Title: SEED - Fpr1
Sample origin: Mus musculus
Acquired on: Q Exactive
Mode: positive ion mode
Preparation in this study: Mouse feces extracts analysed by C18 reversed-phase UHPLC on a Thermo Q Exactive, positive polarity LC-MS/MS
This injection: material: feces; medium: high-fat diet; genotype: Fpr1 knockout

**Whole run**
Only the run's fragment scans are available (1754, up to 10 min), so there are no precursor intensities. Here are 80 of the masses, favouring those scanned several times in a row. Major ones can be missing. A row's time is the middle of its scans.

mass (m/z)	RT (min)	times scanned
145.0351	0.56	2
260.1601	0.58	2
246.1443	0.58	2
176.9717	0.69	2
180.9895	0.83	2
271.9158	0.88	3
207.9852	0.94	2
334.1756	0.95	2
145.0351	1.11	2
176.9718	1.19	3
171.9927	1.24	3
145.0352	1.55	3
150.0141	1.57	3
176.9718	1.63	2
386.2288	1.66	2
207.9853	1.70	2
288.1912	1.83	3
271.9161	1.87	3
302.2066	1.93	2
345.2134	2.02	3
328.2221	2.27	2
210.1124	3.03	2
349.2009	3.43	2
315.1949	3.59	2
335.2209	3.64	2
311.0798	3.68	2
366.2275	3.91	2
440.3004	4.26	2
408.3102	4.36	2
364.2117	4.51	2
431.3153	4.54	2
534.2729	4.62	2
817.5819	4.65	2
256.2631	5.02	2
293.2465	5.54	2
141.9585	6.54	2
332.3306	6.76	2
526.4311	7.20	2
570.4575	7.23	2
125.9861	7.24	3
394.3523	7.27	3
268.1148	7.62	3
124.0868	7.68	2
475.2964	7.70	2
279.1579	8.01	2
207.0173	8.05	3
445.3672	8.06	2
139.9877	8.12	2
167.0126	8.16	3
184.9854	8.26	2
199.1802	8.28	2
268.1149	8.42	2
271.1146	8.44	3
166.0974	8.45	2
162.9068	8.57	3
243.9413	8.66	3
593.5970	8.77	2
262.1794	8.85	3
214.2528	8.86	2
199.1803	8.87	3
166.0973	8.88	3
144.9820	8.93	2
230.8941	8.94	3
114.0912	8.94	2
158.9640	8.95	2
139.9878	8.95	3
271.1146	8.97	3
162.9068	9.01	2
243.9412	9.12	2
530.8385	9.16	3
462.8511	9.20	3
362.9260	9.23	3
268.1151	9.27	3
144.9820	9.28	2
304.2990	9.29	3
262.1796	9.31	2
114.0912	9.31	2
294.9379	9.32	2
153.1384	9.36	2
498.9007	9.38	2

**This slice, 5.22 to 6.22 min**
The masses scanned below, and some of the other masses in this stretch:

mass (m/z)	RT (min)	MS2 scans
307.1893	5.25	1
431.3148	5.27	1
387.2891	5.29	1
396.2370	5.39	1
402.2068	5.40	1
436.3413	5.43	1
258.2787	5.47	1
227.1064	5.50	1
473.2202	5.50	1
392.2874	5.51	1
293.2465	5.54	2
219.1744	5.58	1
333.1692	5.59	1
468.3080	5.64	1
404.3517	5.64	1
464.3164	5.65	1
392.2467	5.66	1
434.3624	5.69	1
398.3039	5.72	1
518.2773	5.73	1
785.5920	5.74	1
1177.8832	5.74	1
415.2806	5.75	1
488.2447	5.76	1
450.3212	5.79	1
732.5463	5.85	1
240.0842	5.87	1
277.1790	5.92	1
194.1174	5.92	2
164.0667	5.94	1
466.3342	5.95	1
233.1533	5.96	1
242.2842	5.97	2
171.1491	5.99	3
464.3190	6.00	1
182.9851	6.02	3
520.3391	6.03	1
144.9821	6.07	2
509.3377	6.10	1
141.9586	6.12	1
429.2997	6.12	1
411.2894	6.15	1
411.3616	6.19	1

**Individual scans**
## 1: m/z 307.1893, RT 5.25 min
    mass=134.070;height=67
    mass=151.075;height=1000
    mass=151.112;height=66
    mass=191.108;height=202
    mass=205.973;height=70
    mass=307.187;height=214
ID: Likely formula C18H26O4 ([M+H]+, ion C18H27O4+). This scan alone may not settle the call.
Peak formulas, by exact mass:
- 151.075: C9H11O2+
- 151.112: C10H15O+
- 307.187: precursor
Chance of each structure for C18H26O4 [M+H]+:
- 0.39 5'-Carboxy-gamma-chromanol, Cc1c(O)cc2c(c1C)OC(C)(CCCC(C)C(=O)O)CC2
- 0.61 not listed

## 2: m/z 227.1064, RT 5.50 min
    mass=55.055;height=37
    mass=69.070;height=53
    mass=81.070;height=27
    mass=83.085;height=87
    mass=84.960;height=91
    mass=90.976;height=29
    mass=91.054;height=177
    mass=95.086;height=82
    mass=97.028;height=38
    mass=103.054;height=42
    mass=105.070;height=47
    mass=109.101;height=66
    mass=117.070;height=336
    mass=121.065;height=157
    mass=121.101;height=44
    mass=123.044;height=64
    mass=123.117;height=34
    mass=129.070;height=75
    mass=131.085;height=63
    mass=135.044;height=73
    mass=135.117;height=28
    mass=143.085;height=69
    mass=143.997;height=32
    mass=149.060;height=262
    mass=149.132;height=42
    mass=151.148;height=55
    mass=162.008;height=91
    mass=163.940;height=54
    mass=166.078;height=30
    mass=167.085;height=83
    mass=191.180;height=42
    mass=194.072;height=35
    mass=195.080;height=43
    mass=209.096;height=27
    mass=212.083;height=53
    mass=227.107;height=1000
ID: Composition C15H15O2+; not identified further.
Peak formulas, by exact mass:
- 55.055: C4H7+
- 69.070: C5H9+
- 81.070: C6H9+
- 91.054: C7H7+
- 95.086: C7H11+
- 97.028: C5H5O2+
- 103.054: C8H7+
- 105.070: C8H9+
- 117.070: C9H9+
- 121.065: C8H9O+
- 123.044: C7H7O2+
- 129.070: C10H9+ (C5H6O2 lost)
- 131.085: C10H11+ (C5H4O2 lost)
- 135.044: C8H7O2+ (C7H8 lost)
- 143.085: C11H11+ (C4H4O2 lost)
- 149.060: C9H9O2+ (C6H6 lost)
- 167.085: C13H11+ (C2H4O2 lost)
- 194.072: C14H10O+•
- 195.080: C14H11O+ (CH4O lost)
- 209.096: C15H13O+ (H2O lost)
- 212.083: C14H12O2+•
- 227.107: precursor

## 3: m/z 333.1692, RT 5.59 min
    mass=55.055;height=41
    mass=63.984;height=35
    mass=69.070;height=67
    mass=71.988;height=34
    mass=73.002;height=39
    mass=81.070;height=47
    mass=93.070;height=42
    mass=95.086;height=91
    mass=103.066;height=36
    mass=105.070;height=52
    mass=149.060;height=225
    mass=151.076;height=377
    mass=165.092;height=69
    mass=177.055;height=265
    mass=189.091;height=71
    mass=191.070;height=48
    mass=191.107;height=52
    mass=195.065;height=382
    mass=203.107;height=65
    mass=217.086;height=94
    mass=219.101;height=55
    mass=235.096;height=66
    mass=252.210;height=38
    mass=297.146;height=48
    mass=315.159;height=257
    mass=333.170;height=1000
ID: Composition C19H25O5+; not identified further.
Peak formulas, by exact mass:
- 55.055: C4H7+
- 69.070: C5H9+
- 81.070: C6H9+
- 93.070: C7H9+
- 95.086: C7H11+
- 105.070: C8H9+
- 149.060: C9H9O2+
- 151.076: C9H11O2+
- 165.092: C10H13O2+
- 177.055: C10H9O3+
- 189.091: C12H13O2+
- 191.070: C11H11O3+
- 191.107: C12H15O2+
- 195.065: C10H11O4+
- 203.107: C13H15O2+
- 217.086: C13H13O3+
- 219.101: C13H15O3+
- 235.096: C13H15O4+ (C6H10O lost)
- 315.159: C19H23O4+ (H2O lost)
- 333.170: precursor

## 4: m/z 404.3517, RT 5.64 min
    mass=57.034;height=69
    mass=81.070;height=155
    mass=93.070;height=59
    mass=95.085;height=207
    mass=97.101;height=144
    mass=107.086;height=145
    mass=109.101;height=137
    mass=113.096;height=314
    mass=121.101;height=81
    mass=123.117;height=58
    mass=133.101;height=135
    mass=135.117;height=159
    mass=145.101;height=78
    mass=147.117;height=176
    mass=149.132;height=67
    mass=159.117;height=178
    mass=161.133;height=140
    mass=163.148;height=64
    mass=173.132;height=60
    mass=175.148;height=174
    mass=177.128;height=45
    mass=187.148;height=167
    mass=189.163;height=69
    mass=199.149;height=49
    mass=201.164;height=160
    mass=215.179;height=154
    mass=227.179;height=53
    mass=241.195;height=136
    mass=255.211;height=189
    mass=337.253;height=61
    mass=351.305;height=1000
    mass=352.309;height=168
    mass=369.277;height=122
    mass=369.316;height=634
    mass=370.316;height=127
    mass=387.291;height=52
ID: Best ion formula, uncertain: C26H46NO2+. Class: Steroids and steroid derivatives.
Peak formulas, by exact mass:
- 57.034: C3H5O+
- 81.070: C6H9+
- 93.070: C7H9+
- 95.085: C7H11+
- 97.101: C7H13+
- 107.086: C8H11+
- 109.101: C8H13+
- 113.096: C7H13O+
- 121.101: C9H13+
- 123.117: C9H15+
- 133.101: C10H13+
- 135.117: C10H15+
- 145.101: C11H13+
- 147.117: C11H15+
- 149.132: C11H17+
- 159.117: C12H15+
- 161.133: C12H17+
- 163.148: C12H19+
- 173.132: C13H17+
- 175.148: C13H19+
- 177.128: C12H17O+
- 187.148: C14H19+
- 189.163: C14H21+
- 199.149: C15H19+
- 201.164: C15H21+
- 215.179: C16H23+
- 351.305: C26H39+ (2 H2O + NH3 lost)
- 369.316: C26H41O+ (H2O + NH3 lost)
Chance of each structure for C26H42O2 [M+NH4]+:
- 0.35 CCC(=O)CCC(C)C1CCC2C3CC=C4CC(O)CCC4(C)C3CCC12C
- 0.05 CC(C)C(=O)CCCC1CCC2C3CC=C4CC(O)CCC4(C)C3CCC12C
- 0.05 CC(=O)CCC(C)C1CCC2C3CC=C4CC(C)(O)CCC4(C)C3CCC12C
- 0.55 not listed

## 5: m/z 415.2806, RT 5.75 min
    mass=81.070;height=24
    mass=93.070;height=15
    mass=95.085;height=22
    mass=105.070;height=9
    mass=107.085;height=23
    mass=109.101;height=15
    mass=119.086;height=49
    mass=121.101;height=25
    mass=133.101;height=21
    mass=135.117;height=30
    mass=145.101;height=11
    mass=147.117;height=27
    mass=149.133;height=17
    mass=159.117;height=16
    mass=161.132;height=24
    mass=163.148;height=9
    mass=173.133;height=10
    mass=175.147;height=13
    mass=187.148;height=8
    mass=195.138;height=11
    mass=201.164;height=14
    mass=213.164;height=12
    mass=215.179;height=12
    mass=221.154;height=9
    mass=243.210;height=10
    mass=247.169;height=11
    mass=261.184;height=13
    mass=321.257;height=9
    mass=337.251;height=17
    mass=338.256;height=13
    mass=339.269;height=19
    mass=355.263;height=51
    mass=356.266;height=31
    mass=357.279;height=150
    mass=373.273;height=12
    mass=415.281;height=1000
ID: [M+Na]+ of C24H40O4. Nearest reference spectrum Deoxycholic acid, C1(C(C)CCC(=O)O)CCC2C3CCC4CC(O)CCC4(C)C3CC(O)C12C; the fit is partial, so an isomer is as likely. Alternative with the same formula: CC(CCC(=O)O)C1CCC2C3CCC4C(O)C(O)CCC4(C)C3CCC12C. Belongs to Lipids and lipid-like molecules / Steroids and steroid derivatives.
Peak formulas, by exact mass:
- 81.070: C6H9+
- 93.070: C7H9+
- 95.085: C7H11+
- 107.085: C8H11+
- 109.101: C8H13+
- 119.086: C9H11+
- 121.101: C9H13+
- 133.101: C10H13+
- 135.117: C10H15+
- 147.117: C11H15+
- 149.133: C11H17+
- 159.117: C12H15+
- 161.132: C12H17+
- 163.148: C12H19+
- 175.147: C13H19+
- 195.138: C12H19O2+
- 201.164: C15H21+
- 213.164: C16H21+
- 215.179: C16H23+
- 221.154: C14H21O2+
- 243.210: C18H27+
- 247.169: C16H23O2+
- 261.184: C17H25O2+
- 321.257: C24H33+
- 337.251: C22H34NaO+ (C2H6O3 lost)
- 339.269: C24H35O+
- 355.263: C24H35O2+
- 357.279: C24H37O2+
- 415.281: precursor

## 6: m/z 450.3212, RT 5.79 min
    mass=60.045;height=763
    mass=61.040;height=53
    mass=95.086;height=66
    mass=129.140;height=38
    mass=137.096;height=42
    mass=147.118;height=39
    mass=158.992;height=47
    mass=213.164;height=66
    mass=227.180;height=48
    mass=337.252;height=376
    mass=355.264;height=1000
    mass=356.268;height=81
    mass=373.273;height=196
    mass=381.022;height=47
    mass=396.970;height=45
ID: Best ion formula, uncertain: C26H44NO5+. Class: Steroids and steroid derivatives.
Peak formulas, by exact mass:
- 95.086: C7H11+
- 137.096: C9H13O+
- 213.164: C16H21+
- 227.180: C17H23+
- 337.252: C24H33O+
- 355.264: C24H35O2+
- 373.273: C24H37O3+ (C2H7NO2 lost)

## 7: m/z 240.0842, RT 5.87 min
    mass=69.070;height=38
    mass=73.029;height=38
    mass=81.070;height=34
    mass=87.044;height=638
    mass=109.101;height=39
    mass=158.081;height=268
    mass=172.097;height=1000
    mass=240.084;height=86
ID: Best ion formula, uncertain: C9H15NNaO5+. Another ion of the same compound would help confirm this.
Peak formulas, by exact mass:
- 87.044: C4H7O2+
- 158.081: C7H12NO3+ (C2H3NaO2 lost)
- 172.097: C8H14NO3+ (CHNaO2 lost)
- 240.084: precursor

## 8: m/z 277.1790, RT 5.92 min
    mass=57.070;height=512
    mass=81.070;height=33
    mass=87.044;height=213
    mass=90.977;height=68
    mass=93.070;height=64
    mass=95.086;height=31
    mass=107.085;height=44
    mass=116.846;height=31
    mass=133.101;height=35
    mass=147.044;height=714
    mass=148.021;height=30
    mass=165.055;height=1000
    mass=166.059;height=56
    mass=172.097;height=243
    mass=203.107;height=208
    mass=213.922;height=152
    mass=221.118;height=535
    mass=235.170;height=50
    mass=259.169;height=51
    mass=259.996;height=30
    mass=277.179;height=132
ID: [M+H]+ of C17H24O3; best candidate, uncertain: 3,5-Di-tert-butyl-4-hydroxycinnamic acid, (E)-, CC(C)(C)c1cc(C=CC(=O)O)cc(C(C)(C)C)c1O. Class: Cinnamic acids and derivatives.
Peak formulas, by exact mass:
- 57.070: C4H9+
- 87.044: C4H7O2+
- 93.070: C7H9+
- 107.085: C8H11+
- 147.044: C9H7O2+
- 165.055: C9H9O3+
- 203.107: C13H15O2+ (C4H10O lost)
- 221.118: C13H17O3+ (C4H8 lost)
- 235.170: C15H23O2+ (C2H2O lost)
- 259.169: C17H23O2+ (H2O lost)
- 277.179: precursor
Chance of each structure for C17H24O3 [M+H]+:
- 0.69 3,5-Di-tert-butyl-4-hydroxycinnamic acid, (E)-, CC(C)(C)c1cc(C=CC(=O)O)cc(C(C)(C)C)c1O
- 0.04 6,8-ditert-butyl-2-hydroxy-2,3-dihydrochromen-4-one, CC(C)(C)c1cc2c(c(C(C)(C)C)c1)OC(O)CC2=O
- 0.27 not listed

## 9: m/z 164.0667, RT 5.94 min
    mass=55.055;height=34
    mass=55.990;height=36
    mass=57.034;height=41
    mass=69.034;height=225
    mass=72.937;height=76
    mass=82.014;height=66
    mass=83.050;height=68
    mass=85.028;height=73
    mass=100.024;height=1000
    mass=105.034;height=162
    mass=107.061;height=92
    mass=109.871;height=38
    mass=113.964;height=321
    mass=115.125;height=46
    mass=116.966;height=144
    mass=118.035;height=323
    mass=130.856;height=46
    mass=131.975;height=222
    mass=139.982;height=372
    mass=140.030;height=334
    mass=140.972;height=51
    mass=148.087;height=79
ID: Fragments with one fitting formula: 85.028 C4H5O2+, 83.050 C5H7O+, 69.034 C4H5O+.

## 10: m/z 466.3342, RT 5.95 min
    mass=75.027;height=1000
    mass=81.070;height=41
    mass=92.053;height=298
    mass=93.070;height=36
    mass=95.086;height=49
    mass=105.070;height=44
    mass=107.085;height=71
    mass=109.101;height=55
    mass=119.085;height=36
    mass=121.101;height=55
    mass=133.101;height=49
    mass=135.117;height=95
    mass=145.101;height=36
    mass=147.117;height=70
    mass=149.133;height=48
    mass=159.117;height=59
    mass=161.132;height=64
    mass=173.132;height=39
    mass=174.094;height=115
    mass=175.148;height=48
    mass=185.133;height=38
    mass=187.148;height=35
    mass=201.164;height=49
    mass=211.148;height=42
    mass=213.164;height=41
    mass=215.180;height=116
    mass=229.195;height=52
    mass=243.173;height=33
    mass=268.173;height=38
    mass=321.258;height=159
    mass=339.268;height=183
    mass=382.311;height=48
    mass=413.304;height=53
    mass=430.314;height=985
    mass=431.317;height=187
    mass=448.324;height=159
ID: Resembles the [M+H]+ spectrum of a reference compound (CSCCCNC(=O)CCC(C)C1CCC2C3C(O)CC4CC(O)CCC4(C)C3CCC12C, m/z 480.3506); the precursor differs by -CH2. Formula C27H47NO3S, [M+H]+. Most simply one CH2 fewer (demethylated form or lower homolog), position undetermined. The scaffold is a hypothesis.
Peak formulas, by exact mass:
- 75.027: C3H7S+
- 92.053: C3H10NS+
- 93.070: C7H9+
- 105.070: C8H9+
- 107.085: C8H11+
- 119.085: C9H11+
- 121.101: C9H13+
- 133.101: C10H13+
- 135.117: C10H15+
- 145.101: C11H13+
- 147.117: C11H15+
- 149.133: C11H17+
- 159.117: C12H15+
- 161.132: C12H17+
- 173.132: C13H17+
- 174.094: C8H16NOS+
- 175.148: C13H19+
- 185.133: C14H17+
- 187.148: C14H19+
- 201.164: C15H21+
- 211.148: C16H19+
- 213.164: C16H21+
- 215.180: C16H23+
- 229.195: C17H25+
- 268.173: C15H26NOS+
- 321.258: C24H33+
- 339.268: C24H35O+
- 382.311: C26H40NO+
- 430.314: C27H44NOS+ (2 H2O lost)
- 448.324: C27H46NO2S+ (H2O lost)

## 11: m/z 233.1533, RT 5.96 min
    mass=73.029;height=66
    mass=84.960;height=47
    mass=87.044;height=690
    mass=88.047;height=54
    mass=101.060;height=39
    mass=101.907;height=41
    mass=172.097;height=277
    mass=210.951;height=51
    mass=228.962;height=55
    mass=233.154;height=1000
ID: Composition C15H21O2+; not identified further.
Peak formulas, by exact mass:
- 73.029: C3H5O2+
- 87.044: C4H7O2+
- 101.060: C5H9O2+
- 233.154: precursor

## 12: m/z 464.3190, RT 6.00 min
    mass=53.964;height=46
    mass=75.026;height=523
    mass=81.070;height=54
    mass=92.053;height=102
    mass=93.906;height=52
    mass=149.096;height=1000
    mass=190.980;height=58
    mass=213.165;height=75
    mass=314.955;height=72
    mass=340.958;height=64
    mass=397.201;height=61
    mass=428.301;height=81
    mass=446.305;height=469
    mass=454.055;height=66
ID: Best ion formula, uncertain: C21H47NNaO8+. Another ion of the same compound would help confirm this.

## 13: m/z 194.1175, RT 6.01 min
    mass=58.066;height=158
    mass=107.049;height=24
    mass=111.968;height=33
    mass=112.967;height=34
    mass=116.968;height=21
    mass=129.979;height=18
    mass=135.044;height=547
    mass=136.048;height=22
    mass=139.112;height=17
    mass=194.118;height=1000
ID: [M]+ of C11H16NO2; best candidate, uncertain: (4-carboxyphenyl)methyl-trimethylazanium, C[N+](C)(C)Cc1ccc(C(=O)O)cc1.
Peak formulas, by exact mass:
- 58.066: C3H8N+
- 107.049: C7H7O+ (C4H9NO lost)
- 135.044: C8H7O2+ (C3H9N lost)
- 194.118: precursor
Chance of each structure for C11H16NO2 [M]+:
- 0.57 (4-carboxyphenyl)methyl-trimethylazanium, C[N+](C)(C)Cc1ccc(C(=O)O)cc1
- 0.06 (3-carboxyphenyl)methyl-trimethylazanium, C[N+](C)(C)Cc1cccc(C(=O)O)c1
- 0.37 not listed

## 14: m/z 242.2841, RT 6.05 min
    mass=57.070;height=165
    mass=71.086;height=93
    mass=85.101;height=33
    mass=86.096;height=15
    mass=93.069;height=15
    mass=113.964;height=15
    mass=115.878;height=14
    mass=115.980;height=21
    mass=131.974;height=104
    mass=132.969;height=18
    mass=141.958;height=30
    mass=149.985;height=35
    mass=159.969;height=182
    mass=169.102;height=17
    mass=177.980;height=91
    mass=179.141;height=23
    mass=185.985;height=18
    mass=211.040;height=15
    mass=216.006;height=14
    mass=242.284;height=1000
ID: Composition C16H36N+; not identified further. This scan alone may not settle the call.

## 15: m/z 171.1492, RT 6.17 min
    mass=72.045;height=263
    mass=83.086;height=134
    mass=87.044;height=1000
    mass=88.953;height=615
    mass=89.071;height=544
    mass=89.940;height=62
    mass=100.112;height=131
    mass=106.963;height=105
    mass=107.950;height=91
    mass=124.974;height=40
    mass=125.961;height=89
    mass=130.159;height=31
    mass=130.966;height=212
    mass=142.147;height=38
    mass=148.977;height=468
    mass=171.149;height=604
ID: Likely formula C9H18N2O ([M+H]+, ion C9H19N2O+). Much of the strong signal is not assigned to this ion.

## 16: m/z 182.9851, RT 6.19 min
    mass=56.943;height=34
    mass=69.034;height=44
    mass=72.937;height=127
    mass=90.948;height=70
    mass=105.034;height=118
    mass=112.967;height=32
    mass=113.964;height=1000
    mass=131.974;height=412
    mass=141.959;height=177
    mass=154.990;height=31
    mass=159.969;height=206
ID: Likely inorganic or metal-containing ion.

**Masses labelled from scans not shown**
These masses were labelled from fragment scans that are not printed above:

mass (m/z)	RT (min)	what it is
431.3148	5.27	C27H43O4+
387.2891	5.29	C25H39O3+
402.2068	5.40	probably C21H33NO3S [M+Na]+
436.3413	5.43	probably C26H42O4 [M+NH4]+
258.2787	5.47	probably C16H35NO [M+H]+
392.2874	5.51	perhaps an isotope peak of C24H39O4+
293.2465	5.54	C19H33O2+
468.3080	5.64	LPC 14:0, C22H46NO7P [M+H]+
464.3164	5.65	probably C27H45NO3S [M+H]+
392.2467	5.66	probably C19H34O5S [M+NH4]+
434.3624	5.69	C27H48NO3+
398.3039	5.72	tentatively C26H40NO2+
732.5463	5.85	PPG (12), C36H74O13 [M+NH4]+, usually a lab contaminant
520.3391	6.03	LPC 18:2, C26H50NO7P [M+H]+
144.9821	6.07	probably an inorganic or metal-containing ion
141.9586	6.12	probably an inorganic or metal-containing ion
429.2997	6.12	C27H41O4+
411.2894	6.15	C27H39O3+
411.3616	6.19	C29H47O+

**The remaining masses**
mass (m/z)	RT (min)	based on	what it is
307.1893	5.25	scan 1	probably C18H26O4 [M+H]+
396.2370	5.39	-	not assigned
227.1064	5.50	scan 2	C15H15O2+
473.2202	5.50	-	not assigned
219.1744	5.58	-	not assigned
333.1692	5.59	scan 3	C19H25O5+
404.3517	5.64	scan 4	tentatively C26H46NO2+
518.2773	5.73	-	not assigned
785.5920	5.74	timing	probably [2M+H]+ of the molecule that gives 415.2806 (tentatively Deoxycholic acid or an isomer)
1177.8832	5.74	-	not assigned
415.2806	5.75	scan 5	tentatively Deoxycholic acid or an isomer, C24H40O4 [M+Na]+
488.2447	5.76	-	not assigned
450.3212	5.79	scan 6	tentatively C26H44NO5+
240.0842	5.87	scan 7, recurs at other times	tentatively C9H15NNaO5+ (perhaps background, or a peak's tail)
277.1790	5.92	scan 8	tentatively 3,5-Di-tert-butyl-4-hydroxycinnamic acid, (E)-, C17H24O3 [M+H]+, usually a lab contaminant
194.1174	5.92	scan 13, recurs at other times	tentatively (4-carboxyphenyl)methyl-trimethylazanium, C11H16NO2 [M]+, usually a lab contaminant (perhaps background, or a peak's tail)
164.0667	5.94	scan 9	not assigned
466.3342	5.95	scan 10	probably C27H47NO3S [M+H]+
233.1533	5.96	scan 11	C15H21O2+
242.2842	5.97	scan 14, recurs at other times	probably C16H36N+ (perhaps background, or a peak's tail)
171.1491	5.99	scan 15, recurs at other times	probably C9H18N2O [M+H]+ (the spectrum may be mixed) (perhaps background, or a peak's tail)
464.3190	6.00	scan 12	tentatively C21H47NNaO8+
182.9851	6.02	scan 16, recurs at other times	probably an inorganic or metal-containing ion (perhaps background, or a peak's tail)
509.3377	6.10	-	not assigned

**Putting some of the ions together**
- At 5.75 min, 2 masses probably come from one molecule, tentatively Deoxycholic acid or an isomer (C24H40O4): 415.2806 [M+Na]+ and 785.5920 [2M+H]+.